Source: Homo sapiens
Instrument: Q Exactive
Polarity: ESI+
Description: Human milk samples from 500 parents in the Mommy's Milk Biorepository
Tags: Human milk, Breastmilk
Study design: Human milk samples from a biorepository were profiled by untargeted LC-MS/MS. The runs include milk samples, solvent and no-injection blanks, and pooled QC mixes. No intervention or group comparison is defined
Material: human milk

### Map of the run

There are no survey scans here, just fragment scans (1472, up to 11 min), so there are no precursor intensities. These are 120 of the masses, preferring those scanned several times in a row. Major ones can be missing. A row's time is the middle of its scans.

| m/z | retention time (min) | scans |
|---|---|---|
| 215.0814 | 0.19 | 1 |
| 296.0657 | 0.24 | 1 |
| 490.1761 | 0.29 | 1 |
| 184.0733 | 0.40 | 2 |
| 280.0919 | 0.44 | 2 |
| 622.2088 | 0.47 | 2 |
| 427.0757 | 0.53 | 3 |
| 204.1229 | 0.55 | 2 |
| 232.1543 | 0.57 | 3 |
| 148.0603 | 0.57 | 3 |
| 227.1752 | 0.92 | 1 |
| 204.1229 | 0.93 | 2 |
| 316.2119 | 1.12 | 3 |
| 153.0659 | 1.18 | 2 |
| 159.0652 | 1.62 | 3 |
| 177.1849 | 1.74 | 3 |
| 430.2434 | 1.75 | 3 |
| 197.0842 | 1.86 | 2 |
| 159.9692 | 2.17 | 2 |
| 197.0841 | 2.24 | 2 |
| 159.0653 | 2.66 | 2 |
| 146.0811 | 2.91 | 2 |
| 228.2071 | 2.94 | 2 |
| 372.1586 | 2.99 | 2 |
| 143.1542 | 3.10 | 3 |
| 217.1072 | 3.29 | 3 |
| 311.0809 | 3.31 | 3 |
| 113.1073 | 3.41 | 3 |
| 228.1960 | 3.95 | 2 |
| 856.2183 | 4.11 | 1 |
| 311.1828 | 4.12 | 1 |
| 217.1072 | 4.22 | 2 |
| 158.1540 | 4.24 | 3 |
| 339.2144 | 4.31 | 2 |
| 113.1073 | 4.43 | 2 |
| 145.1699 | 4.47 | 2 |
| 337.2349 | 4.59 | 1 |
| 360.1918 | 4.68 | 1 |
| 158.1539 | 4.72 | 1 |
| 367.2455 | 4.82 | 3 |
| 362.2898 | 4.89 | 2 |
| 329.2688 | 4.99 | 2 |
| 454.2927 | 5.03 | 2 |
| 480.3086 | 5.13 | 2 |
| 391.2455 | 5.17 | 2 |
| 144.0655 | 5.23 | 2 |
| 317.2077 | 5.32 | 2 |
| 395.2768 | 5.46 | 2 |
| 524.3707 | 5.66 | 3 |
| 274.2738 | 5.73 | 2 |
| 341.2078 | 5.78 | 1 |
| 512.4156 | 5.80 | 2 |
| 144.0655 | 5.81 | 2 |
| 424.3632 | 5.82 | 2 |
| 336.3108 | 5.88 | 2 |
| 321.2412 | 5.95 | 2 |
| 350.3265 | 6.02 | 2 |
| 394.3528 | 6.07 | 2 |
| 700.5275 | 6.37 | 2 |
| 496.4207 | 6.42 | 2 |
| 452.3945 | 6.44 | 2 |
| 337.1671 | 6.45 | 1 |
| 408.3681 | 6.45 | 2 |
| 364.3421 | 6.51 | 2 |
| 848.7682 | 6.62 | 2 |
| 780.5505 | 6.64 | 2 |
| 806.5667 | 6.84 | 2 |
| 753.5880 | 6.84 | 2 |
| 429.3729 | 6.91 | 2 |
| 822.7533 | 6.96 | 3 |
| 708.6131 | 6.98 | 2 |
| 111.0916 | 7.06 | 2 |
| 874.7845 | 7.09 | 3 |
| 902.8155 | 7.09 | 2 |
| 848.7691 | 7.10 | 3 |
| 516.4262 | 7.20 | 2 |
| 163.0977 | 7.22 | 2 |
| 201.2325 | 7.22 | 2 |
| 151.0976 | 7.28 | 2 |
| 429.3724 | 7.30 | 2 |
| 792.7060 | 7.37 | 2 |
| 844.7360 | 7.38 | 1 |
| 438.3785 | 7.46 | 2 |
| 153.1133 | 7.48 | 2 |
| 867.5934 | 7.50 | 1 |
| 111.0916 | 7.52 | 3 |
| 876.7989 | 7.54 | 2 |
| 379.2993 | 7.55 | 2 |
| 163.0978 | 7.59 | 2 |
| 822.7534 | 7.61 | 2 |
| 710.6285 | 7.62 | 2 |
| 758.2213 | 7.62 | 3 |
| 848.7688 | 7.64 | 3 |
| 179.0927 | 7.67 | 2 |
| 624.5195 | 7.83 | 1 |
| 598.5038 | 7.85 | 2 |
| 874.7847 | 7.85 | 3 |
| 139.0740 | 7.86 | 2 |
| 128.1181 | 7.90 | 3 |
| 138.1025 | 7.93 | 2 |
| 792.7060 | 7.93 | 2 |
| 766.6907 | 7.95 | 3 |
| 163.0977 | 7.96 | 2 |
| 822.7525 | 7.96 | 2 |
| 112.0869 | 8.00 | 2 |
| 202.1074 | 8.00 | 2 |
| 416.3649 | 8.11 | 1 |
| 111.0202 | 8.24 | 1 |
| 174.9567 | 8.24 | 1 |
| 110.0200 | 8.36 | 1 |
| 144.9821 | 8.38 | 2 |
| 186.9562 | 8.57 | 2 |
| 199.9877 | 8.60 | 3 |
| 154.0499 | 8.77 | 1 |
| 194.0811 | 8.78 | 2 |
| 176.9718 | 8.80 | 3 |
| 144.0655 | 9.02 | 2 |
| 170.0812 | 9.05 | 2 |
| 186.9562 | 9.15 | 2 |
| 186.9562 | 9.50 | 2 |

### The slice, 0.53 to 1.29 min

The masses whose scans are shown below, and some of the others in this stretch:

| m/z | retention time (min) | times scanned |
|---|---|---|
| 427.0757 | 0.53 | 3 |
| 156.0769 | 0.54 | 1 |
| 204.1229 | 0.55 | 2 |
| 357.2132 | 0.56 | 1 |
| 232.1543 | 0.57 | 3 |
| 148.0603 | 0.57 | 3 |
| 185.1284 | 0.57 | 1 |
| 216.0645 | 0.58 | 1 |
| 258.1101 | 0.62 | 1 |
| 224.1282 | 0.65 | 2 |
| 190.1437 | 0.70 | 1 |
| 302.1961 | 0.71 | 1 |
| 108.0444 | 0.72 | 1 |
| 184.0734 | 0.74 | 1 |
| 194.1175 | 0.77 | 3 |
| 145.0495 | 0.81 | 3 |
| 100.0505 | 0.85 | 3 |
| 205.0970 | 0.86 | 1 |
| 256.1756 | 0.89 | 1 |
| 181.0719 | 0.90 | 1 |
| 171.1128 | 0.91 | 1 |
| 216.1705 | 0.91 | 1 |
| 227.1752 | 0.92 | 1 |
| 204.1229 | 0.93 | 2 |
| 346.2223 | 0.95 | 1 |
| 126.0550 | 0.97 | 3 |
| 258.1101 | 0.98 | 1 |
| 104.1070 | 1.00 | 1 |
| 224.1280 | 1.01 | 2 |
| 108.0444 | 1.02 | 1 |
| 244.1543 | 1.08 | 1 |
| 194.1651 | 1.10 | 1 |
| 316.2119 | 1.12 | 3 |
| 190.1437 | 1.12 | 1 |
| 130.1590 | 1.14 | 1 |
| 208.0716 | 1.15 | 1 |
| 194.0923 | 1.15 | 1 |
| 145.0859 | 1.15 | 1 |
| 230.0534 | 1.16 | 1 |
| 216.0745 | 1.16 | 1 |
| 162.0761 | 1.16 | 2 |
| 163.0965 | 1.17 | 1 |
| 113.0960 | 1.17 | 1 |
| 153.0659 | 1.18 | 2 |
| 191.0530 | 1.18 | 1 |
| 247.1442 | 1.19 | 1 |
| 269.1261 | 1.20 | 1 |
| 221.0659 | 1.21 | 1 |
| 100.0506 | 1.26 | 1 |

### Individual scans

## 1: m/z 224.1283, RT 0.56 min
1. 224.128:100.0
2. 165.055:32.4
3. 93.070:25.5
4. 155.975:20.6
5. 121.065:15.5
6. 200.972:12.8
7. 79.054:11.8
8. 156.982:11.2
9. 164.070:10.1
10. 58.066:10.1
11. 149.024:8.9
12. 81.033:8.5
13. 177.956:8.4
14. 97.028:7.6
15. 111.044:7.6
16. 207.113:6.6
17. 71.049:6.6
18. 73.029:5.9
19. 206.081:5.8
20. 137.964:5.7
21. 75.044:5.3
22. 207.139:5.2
Composition C12H18NO3+; not identified further.
Peaks:
- m/z 224.128 precursor
- m/z 165.055 C9H9O3+
- m/z 164.070 C9H10NO2+
- m/z 121.065 C8H9O+
- m/z 111.044 C6H7O2+
- m/z 97.028 C5H5O2+
- m/z 93.070 C7H9+
- m/z 81.033 C5H5O+
- m/z 79.054 C6H7+
- m/z 75.044 C3H7O2+
- m/z 73.029 C3H5O2+
- m/z 71.049 C4H7O+
- m/z 58.066 C3H8N+

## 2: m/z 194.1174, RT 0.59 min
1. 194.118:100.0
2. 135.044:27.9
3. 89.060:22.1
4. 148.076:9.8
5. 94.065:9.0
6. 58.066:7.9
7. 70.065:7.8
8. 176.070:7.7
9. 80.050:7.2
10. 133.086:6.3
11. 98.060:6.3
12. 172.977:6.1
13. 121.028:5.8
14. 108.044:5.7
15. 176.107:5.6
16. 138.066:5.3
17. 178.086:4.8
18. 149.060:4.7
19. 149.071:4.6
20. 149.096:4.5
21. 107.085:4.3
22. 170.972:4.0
Composition C11H16NO2+; not identified further.
Peaks:
- m/z 194.118 precursor
- m/z 178.086 C10H12NO2+
- m/z 176.107 C11H14NO+
- m/z 149.096 C10H13O+
- m/z 149.060 C9H9O2+
- m/z 148.076 C9H10NO+
- m/z 135.044 C8H7O2+
- m/z 121.028 C7H5O2+
- m/z 108.044 C6H6NO+
- m/z 107.085 C8H11+
- m/z 98.060 C5H8NO+
- m/z 94.065 C6H8N+
- m/z 80.050 C5H6N+
- m/z 70.065 C4H8N+
- m/z 58.066 C3H8N+
Structure candidates, most likely first:
- (3-carboxyphenyl)methyl-trimethylazanium, C[N+](C)(C)Cc1cccc(C(=O)O)c1 as [M]+ (21%)
- (4-carboxyphenyl)methyl-trimethylazanium, C[N+](C)(C)Cc1ccc(C(=O)O)cc1 as [M]+ (15%)
- 1,3-Benzodioxolylbutanamine, CCC(N)Cc1ccc2c(c1)OCO2 as [M+H]+ (8%)
- C[N+](C)(C)Cc1ccc2c(c1)OCO2 as [M]+ (in silico) (3%)
- not listed (53%)

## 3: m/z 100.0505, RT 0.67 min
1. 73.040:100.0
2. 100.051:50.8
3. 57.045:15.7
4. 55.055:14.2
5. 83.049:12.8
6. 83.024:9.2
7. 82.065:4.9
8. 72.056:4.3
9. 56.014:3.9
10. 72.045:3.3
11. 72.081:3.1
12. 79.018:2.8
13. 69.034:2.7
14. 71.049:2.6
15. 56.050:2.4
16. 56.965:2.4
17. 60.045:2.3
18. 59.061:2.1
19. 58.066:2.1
Likely formula C3H5N3O ([M+H]+, ion C3H6N3O+).
Peaks:
- m/z 100.051 precursor
- m/z 83.024 C3H3N2O+
- m/z 73.040 C2H5N2O+
- m/z 57.045 C2H5N2+
Structure candidates for C3H5N3O [M+H]+, most likely first:
- cyanomethylurea, N#CCNC(N)=O (13%)
- 5-amino-1H-imidazol-4-ol, Nc1[nH]cnc1O (7%)
- N=C1OC(=N)C1N (in silico) (6%)
- 4-amino-1,3-dihydroimidazol-2-one, Nc1c[nH]c(=O)[nH]1 (5%)
- 2,5-dihydro-1H-1,3,5-triazin-6-one, O=C1NC=NCN1 (5%)
- not listed (64%)

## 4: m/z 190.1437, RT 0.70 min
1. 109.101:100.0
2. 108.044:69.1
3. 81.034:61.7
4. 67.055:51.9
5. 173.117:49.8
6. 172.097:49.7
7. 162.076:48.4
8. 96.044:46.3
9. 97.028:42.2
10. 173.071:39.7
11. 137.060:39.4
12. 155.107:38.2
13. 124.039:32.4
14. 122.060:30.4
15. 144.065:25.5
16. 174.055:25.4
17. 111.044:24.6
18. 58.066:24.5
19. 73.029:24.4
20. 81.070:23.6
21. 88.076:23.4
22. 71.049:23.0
Composition C9H20NO3+; not identified further.
Peaks:
- m/z 173.117 C9H17O3+
- m/z 155.107 C9H15O2+
- m/z 109.101 C8H13+
- m/z 97.028 C5H5O2+
- m/z 81.070 C6H9+
- m/z 81.034 C5H5O+
- m/z 73.029 C3H5O2+
- m/z 71.049 C4H7O+
- m/z 67.055 C5H7+

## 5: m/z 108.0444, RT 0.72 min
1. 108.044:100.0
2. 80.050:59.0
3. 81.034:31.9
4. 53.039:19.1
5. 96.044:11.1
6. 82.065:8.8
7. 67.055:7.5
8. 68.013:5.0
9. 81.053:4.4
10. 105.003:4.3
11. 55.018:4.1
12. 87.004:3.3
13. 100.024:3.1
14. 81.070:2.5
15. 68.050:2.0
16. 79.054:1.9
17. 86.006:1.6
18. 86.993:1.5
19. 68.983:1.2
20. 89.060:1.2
Composition C6H6NO+; not identified further.
Peaks:
- m/z 108.044 precursor
- m/z 81.034 C5H5O+
- m/z 80.050 C5H6N+
- m/z 68.013 C3H2NO+
- m/z 55.018 C3H3O+
- m/z 53.039 C4H5+
Structure candidates, most likely first:
- 3-amino-4-hydroxycyclohexa-2,5-dien-1-one, NC1=CC(=O)C=CC1O as [M+H-H2O]+ (18%)
- Pyridine-3-carbaldehyde, O=Cc1cccnc1 as [M+H]+ (5%)
- not listed (77%)

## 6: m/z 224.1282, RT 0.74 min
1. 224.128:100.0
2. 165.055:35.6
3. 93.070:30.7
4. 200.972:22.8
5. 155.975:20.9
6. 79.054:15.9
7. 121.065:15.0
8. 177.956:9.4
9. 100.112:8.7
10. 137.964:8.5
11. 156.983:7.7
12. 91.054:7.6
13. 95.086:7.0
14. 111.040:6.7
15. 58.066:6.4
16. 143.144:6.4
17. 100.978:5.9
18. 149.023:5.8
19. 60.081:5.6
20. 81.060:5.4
Composition C12H18NO3+; not identified further.
Peaks:
- m/z 224.128 precursor
- m/z 165.055 C9H9O3+
- m/z 121.065 C8H9O+
- m/z 100.112 C6H14N+
- m/z 95.086 C7H11+
- m/z 93.070 C7H9+
- m/z 91.054 C7H7+
- m/z 79.054 C6H7+
- m/z 60.081 C3H10N+
- m/z 58.066 C3H8N+

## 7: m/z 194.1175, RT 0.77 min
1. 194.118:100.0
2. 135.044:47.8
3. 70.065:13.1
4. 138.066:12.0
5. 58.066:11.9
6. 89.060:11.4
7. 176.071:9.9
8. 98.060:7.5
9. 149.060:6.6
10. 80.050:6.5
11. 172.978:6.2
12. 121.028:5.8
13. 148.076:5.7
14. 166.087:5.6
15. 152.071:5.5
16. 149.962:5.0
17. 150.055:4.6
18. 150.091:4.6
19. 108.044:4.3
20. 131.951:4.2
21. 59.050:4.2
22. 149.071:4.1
Composition C11H16NO2+; not identified further.
Peaks:
- m/z 194.118 precursor
- m/z 166.087 C9H12NO2+
- m/z 152.071 C8H10NO2+
- m/z 150.091 C9H12NO+
- m/z 150.055 C8H8NO2+
- m/z 149.060 C9H9O2+
- m/z 148.076 C9H10NO+
- m/z 135.044 C8H7O2+
- m/z 121.028 C7H5O2+
- m/z 108.044 C6H6NO+
- m/z 98.060 C5H8NO+
- m/z 80.050 C5H6N+
- m/z 70.065 C4H8N+
- m/z 59.050 C3H7O+
- m/z 58.066 C3H8N+

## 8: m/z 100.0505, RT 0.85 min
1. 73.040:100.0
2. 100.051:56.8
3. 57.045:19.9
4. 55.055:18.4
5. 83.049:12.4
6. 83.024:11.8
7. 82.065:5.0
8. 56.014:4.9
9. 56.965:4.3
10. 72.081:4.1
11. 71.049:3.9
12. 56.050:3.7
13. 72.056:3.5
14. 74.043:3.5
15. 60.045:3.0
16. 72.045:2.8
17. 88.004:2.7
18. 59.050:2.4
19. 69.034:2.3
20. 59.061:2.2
Likely formula C3H5N3O ([M+H]+, ion C3H6N3O+).
Peaks:
- m/z 100.051 precursor
- m/z 83.024 C3H3N2O+
- m/z 73.040 C2H5N2O+
- m/z 57.045 C2H5N2+
- m/z 56.014 C2H2NO+
Structure candidates for C3H5N3O [M+H]+, most likely first:
- cyanomethylurea, N#CCNC(N)=O (13%)
- 5-amino-1H-imidazol-4-ol, Nc1[nH]cnc1O (7%)
- N=C1OC(=N)C1N (in silico) (6%)
- 4-amino-1,3-dihydroimidazol-2-one, Nc1c[nH]c(=O)[nH]1 (5%)
- 2,5-dihydro-1H-1,3,5-triazin-6-one, O=C1NC=NCN1 (5%)
- not listed (64%)

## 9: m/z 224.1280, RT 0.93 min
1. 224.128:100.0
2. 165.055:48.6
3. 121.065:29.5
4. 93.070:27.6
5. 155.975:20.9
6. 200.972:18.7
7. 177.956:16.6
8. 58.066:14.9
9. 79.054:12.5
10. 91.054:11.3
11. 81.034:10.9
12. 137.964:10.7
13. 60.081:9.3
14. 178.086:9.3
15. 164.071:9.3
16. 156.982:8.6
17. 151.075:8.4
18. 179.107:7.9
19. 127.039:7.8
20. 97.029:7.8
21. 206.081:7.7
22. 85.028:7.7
Composition C12H18NO3+; not identified further.
Peaks:
- m/z 224.128 precursor
- m/z 179.107 C11H15O2+
- m/z 178.086 C10H12NO2+
- m/z 165.055 C9H9O3+
- m/z 164.071 C9H10NO2+
- m/z 151.075 C9H11O2+
- m/z 127.039 C6H7O3+
- m/z 121.065 C8H9O+
- m/z 97.029 C5H5O2+
- m/z 93.070 C7H9+
- m/z 91.054 C7H7+
- m/z 85.028 C4H5O2+
- m/z 81.034 C5H5O+
- m/z 79.054 C6H7+
- m/z 60.081 C3H10N+
- m/z 58.066 C3H8N+

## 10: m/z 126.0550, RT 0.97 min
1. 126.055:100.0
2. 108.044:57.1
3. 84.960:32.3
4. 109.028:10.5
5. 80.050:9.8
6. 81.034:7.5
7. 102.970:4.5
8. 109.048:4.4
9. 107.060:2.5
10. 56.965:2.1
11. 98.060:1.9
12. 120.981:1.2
Likely formula C6H7NO2 ([M+H]+, ion C6H8NO2+). Class: Phenols.
Peaks:
- m/z 126.055 precursor
- m/z 109.028 C6H5O2+
- m/z 108.044 C6H6NO+
- m/z 81.034 C5H5O+
- m/z 80.050 C5H6N+
Structure candidates for C6H7NO2 [M+H]+, most likely first:
- 4-aminobenzene-1,3-diol, Nc1ccc(O)cc1O (11%)
- 4-Aminocatechol, Nc1ccc(O)c(O)c1 (11%)
- 3-aminobenzene-1,2-diol, Nc1cccc(O)c1O (7%)
- 2-aminobenzene-1,3-diol, Nc1c(O)cccc1O (5%)
- aminohydroquinone, Nc1cc(O)ccc1O (4%)
- not listed (62%)

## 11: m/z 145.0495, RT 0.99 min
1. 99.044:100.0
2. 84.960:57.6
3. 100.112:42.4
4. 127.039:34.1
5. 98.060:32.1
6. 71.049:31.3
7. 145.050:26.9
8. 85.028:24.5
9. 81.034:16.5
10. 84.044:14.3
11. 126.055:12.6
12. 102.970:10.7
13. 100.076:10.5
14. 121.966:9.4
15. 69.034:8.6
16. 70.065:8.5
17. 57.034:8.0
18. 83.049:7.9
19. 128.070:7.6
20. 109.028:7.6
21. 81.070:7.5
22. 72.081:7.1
Composition C6H9O4+; not identified further.
Peaks:
- m/z 145.050 precursor
- m/z 127.039 C6H7O3+
- m/z 109.028 C6H5O2+
- m/z 99.044 C5H7O2+
- m/z 85.028 C4H5O2+
- m/z 83.049 C5H7O+
- m/z 81.034 C5H5O+
- m/z 71.049 C4H7O+
- m/z 69.034 C4H5O+
- m/z 57.034 C3H5O+

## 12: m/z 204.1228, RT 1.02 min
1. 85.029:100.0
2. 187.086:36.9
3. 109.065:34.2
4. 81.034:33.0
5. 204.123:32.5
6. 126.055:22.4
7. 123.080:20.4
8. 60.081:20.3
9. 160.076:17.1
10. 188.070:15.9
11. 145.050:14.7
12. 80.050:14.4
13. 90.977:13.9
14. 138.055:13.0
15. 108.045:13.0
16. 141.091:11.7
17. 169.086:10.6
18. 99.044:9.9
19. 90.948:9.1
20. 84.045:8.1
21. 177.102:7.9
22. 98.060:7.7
Composition C9H18NO4+; not identified further.
Peaks:
- m/z 204.123 precursor
- m/z 169.086 C9H13O3+
- m/z 145.050 C6H9O4+
- m/z 141.091 C8H13O2+
- m/z 138.055 C7H8NO2+
- m/z 126.055 C6H8NO2+
- m/z 123.080 C8H11O+
- m/z 109.065 C7H9O+
- m/z 108.045 C6H6NO+
- m/z 99.044 C5H7O2+
- m/z 98.060 C5H8NO+
- m/z 85.029 C4H5O2+
- m/z 84.045 C4H6NO+
- m/z 81.034 C5H5O+
- m/z 80.050 C5H6N+
- m/z 60.081 C3H10N+

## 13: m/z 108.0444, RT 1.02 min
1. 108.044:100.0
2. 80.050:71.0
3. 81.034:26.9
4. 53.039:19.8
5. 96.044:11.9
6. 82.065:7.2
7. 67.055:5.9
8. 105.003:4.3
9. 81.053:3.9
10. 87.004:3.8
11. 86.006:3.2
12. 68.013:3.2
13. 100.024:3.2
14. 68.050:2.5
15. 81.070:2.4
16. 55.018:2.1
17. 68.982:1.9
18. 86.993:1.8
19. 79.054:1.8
Composition C6H6NO+; not identified further.
Peaks:
- m/z 108.044 precursor
- m/z 81.034 C5H5O+
- m/z 80.050 C5H6N+
- m/z 68.013 C3H2NO+
- m/z 53.039 C4H5+
Structure candidates, most likely first:
- 3-amino-4-hydroxycyclohexa-2,5-dien-1-one, NC1=CC(=O)C=CC1O as [M+H-H2O]+ (9%)
- Pyridine-3-carbaldehyde, O=Cc1cccnc1 as [M+H]+ (5%)
- not listed (86%)

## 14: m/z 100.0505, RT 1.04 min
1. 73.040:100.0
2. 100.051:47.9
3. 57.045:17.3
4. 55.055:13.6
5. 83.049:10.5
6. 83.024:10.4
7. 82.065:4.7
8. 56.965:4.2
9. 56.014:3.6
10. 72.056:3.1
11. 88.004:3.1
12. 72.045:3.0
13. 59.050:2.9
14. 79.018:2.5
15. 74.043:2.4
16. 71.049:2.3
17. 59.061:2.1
Likely formula C3H5N3O ([M+H]+, ion C3H6N3O+).
Peaks:
- m/z 100.051 precursor
- m/z 83.024 C3H3N2O+
- m/z 73.040 C2H5N2O+
- m/z 57.045 C2H5N2+
Structure candidates for C3H5N3O [M+H]+, most likely first:
- cyanomethylurea, N#CCNC(N)=O (13%)
- 5-amino-1H-imidazol-4-ol, Nc1[nH]cnc1O (7%)
- N=C1OC(=N)C1N (in silico) (6%)
- 4-amino-1,3-dihydroimidazol-2-one, Nc1c[nH]c(=O)[nH]1 (5%)
- 2,5-dihydro-1H-1,3,5-triazin-6-one, O=C1NC=NCN1 (5%)
- not listed (64%)

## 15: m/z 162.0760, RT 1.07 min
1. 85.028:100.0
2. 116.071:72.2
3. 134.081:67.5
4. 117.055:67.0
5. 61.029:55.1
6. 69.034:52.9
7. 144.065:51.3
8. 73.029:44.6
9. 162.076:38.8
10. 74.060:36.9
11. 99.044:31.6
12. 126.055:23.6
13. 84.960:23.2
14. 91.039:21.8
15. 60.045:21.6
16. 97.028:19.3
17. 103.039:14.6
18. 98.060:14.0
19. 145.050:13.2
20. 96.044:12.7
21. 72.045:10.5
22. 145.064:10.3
Precursor ion composition C6H12NO4+; no structure assigned.
Peaks:
- m/z 162.076 precursor
- m/z 145.050 C6H9O4+
- m/z 144.065 C6H10NO3+
- m/z 134.081 C5H12NO3+
- m/z 126.055 C6H8NO2+
- m/z 117.055 C5H9O3+
- m/z 116.071 C5H10NO2+
- m/z 103.039 C4H7O3+
- m/z 99.044 C5H7O2+
- m/z 98.060 C5H8NO+
- m/z 97.028 C5H5O2+
- m/z 96.044 C5H6NO+
- m/z 91.039 C3H7O3+
- m/z 85.028 C4H5O2+
- m/z 74.060 C3H8NO+
- m/z 73.029 C3H5O2+
- m/z 72.045 C3H6NO+
- m/z 69.034 C4H5O+
- m/z 61.029 C2H5O2+
- m/z 60.045 C2H6NO+

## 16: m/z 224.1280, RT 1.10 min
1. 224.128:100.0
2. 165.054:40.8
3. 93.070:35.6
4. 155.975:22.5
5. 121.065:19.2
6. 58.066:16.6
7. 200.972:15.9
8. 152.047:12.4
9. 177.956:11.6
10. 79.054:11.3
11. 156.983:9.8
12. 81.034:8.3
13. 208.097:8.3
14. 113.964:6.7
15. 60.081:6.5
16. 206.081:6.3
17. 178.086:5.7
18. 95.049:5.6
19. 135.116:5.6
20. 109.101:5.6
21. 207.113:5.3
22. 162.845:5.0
Composition C12H18NO3+; not identified further.
Peaks:
- m/z 224.128 precursor
- m/z 208.097 C11H14NO3+
- m/z 178.086 C10H12NO2+
- m/z 165.054 C9H9O3+
- m/z 152.047 C8H8O3+•
- m/z 135.116 C10H15+
- m/z 121.065 C8H9O+
- m/z 109.101 C8H13+
- m/z 95.049 C6H7O+
- m/z 93.070 C7H9+
- m/z 81.034 C5H5O+
- m/z 79.054 C6H7+
- m/z 60.081 C3H10N+
- m/z 58.066 C3H8N+

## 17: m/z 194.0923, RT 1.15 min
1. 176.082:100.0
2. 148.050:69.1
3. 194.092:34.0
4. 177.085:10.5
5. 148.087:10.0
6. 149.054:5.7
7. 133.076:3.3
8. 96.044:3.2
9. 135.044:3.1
Tentatively 2-(3-hydroxypropyl)-[1,2,4]triazolo[4,3-a]pyridin-3-one, O=c1n(CCCO)nc2ccccn12 (C9H11N3O2, [M+H]+).
Peaks:
- m/z 194.092 precursor
- m/z 176.082 C9H10N3O+
- m/z 148.087 C8H10N3+
- m/z 148.050 C7H6N3O+
Structure candidates for C9H11N3O2 [M+H]+, most likely first:
- 2-(3-hydroxypropyl)-[1,2,4]triazolo[4,3-a]pyridin-3-one, O=c1n(CCCO)nc2ccccn12 (67%)
- not listed (33%)

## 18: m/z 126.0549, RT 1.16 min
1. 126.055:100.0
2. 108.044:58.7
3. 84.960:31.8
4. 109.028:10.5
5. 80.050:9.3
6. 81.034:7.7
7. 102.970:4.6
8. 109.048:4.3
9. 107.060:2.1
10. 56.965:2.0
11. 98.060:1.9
Likely formula C6H7NO2 ([M+H]+, ion C6H8NO2+). Class: Phenols.
Peaks:
- m/z 126.055 precursor
- m/z 109.028 C6H5O2+
- m/z 108.044 C6H6NO+
- m/z 81.034 C5H5O+
- m/z 80.050 C5H6N+
Structure candidates for C6H7NO2 [M+H]+, most likely first:
- 4-aminobenzene-1,3-diol, Nc1ccc(O)cc1O (11%)
- 4-Aminocatechol, Nc1ccc(O)c(O)c1 (11%)
- 3-aminobenzene-1,2-diol, Nc1cccc(O)c1O (7%)
- 2-aminobenzene-1,3-diol, Nc1c(O)cccc1O (5%)
- aminohydroquinone, Nc1cc(O)ccc1O (4%)
- not listed (62%)

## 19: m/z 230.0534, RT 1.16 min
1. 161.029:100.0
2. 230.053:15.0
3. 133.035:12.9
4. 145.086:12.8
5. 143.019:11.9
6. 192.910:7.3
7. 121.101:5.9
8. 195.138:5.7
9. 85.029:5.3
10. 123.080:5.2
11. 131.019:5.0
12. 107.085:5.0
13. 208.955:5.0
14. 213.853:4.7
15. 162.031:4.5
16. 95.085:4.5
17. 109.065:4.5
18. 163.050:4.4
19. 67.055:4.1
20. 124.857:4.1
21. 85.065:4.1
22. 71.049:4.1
Composition C9H9N3NaO3+; not identified further. Another ion of the same compound would help confirm this. Some main peaks are unassigned, so the spectrum may be mixed.

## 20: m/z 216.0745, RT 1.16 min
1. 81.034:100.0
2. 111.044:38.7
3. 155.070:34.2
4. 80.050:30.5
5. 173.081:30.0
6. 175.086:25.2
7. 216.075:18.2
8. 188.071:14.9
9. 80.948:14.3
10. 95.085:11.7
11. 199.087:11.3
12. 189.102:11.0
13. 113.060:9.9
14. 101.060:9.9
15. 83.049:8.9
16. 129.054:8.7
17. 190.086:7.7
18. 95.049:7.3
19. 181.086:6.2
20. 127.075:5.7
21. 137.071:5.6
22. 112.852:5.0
Appears at about the same time as scan 17, and together they fit one molecule, C9H11N3O2, as [M+H]+ there and [M+Na]+ here. Tentatively 2-(3-hydroxypropyl)-[1,2,4]triazolo[4,3-a]pyridin-3-one, O=c1n(CCCO)nc2ccccn12 (C9H11N3O2, [M+Na]+). Another ion of the same compound would help confirm this.
Peaks:
- m/z 216.075 precursor
- m/z 137.071 C7H9N2O+
- m/z 127.075 C7H11O2+
- m/z 113.060 C6H9O2+
- m/z 111.044 C6H7O2+
- m/z 101.060 C5H9O2+
- m/z 95.085 C7H11+
- m/z 95.049 C6H7O+
- m/z 83.049 C5H7O+
- m/z 81.034 C5H5O+
- m/z 80.050 C5H6N+

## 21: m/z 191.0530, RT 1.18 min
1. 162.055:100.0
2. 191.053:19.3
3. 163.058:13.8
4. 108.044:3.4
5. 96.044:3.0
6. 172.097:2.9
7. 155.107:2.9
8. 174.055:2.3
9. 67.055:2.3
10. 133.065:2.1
Likely formula C10H7NO3 ([M+H]+, ion C10H8NO3+). The selected precursor is its M+1 isotope peak.

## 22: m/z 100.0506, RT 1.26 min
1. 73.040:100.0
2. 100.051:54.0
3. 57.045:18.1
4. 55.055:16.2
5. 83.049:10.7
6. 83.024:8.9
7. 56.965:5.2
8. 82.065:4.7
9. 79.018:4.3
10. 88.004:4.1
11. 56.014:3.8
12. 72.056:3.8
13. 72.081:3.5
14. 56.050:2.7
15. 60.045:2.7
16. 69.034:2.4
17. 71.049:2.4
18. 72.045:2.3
Likely formula C3H5N3O ([M+H]+, ion C3H6N3O+).
Peaks:
- m/z 100.051 precursor
- m/z 83.024 C3H3N2O+
- m/z 73.040 C2H5N2O+
- m/z 57.045 C2H5N2+
Structure candidates for C3H5N3O [M+H]+, most likely first:
- cyanomethylurea, N#CCNC(N)=O (13%)
- 5-amino-1H-imidazol-4-ol, Nc1[nH]cnc1O (7%)
- N=C1OC(=N)C1N (in silico) (6%)
- 4-amino-1,3-dihydroimidazol-2-one, Nc1c[nH]c(=O)[nH]1 (5%)
- 2,5-dihydro-1H-1,3,5-triazin-6-one, O=C1NC=NCN1 (5%)
- not listed (64%)

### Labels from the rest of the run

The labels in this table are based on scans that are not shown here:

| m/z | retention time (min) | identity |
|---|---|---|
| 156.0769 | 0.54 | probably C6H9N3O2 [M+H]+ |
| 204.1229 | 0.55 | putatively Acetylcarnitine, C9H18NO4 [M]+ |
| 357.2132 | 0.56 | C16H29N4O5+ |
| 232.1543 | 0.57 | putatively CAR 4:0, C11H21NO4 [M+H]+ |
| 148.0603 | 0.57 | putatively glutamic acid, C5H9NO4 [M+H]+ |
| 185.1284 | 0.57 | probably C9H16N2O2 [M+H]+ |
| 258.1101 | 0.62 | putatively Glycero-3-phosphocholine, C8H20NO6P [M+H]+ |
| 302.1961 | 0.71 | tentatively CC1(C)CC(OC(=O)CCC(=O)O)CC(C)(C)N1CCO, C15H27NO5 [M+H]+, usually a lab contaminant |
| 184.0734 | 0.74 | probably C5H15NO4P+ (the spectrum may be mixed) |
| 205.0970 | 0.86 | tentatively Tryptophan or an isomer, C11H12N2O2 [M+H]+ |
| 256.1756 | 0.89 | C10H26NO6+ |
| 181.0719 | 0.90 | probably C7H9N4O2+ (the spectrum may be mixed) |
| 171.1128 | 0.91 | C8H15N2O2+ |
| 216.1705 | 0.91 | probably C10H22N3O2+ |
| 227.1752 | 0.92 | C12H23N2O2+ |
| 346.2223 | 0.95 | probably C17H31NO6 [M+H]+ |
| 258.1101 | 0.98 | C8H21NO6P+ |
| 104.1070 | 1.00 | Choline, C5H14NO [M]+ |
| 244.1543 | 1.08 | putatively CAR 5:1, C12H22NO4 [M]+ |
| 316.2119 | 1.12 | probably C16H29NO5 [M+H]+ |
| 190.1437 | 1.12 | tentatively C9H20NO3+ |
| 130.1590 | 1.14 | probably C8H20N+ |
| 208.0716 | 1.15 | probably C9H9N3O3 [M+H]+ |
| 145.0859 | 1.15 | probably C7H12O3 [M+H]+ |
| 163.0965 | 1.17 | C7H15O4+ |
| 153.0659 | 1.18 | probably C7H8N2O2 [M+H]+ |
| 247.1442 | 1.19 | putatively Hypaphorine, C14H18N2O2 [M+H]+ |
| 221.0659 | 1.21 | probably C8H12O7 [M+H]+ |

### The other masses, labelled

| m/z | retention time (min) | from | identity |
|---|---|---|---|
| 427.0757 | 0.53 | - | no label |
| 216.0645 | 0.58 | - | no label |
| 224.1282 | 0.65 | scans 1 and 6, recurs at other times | C12H18NO3+ (perhaps background, or a peak's tail) |
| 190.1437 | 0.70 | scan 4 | C9H20NO3+ |
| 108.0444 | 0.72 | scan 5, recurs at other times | C6H6NO+ (perhaps background, or a peak's tail) |
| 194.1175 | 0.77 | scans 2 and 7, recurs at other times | C11H16NO2+ (perhaps background, or a peak's tail) |
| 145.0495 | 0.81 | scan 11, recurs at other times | C6H9O4+ (perhaps background, or a peak's tail) |
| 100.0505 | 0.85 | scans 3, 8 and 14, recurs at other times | probably C3H5N3O [M+H]+ (perhaps background, or a peak's tail) |
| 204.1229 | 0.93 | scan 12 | C9H18NO4+ |
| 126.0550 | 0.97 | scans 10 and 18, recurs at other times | probably C6H7NO2 [M+H]+ (perhaps background, or a peak's tail) |
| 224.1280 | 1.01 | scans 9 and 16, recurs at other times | C12H18NO3+ (perhaps background, or a peak's tail) |
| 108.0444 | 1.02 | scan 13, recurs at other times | C6H6NO+ (perhaps background, or a peak's tail) |
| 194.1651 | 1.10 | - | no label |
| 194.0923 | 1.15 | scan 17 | tentatively 2-(3-hydroxypropyl)-[1,2,4]triazolo[4,3-a]pyridin-3-one, C9H11N3O2 [M+H]+ |
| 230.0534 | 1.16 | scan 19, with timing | probably [M+Na]+ of the molecule that gives 208.0716 (C9H9N3O3) |
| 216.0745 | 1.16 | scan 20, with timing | probably [M+Na]+ of the molecule that gives 194.0923 (C9H11N3O2) |
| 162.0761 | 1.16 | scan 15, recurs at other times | C6H12NO4+ (perhaps background, or a peak's tail) |
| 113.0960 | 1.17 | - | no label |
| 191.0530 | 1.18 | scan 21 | perhaps an isotope peak of C10H8NO3+ |
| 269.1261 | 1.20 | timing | probably [M+Na]+ of the molecule that gives 247.1442 (putatively Hypaphorine) |
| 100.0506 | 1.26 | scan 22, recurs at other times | probably C3H5N3O [M+H]+ (perhaps background, or a peak's tail) |

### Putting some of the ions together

- At 1.15 min, 2 masses probably come from one molecule, C9H9N3O3: 208.0716 [M+H]+ and 230.0534 [M+Na]+.
- At 1.15 min, 2 masses probably come from one molecule, tentatively 2-(3-hydroxypropyl)-[1,2,4]triazolo[4,3-a]pyridin-3-one (C9H11N3O2): 194.0923 [M+H]+ and 216.0745 [M+Na]+.
- At 1.19 min, 2 masses probably come from one molecule, putatively Hypaphorine (C14H18N2O2): 247.1442 [M+H]+ and 269.1261 [M+Na]+.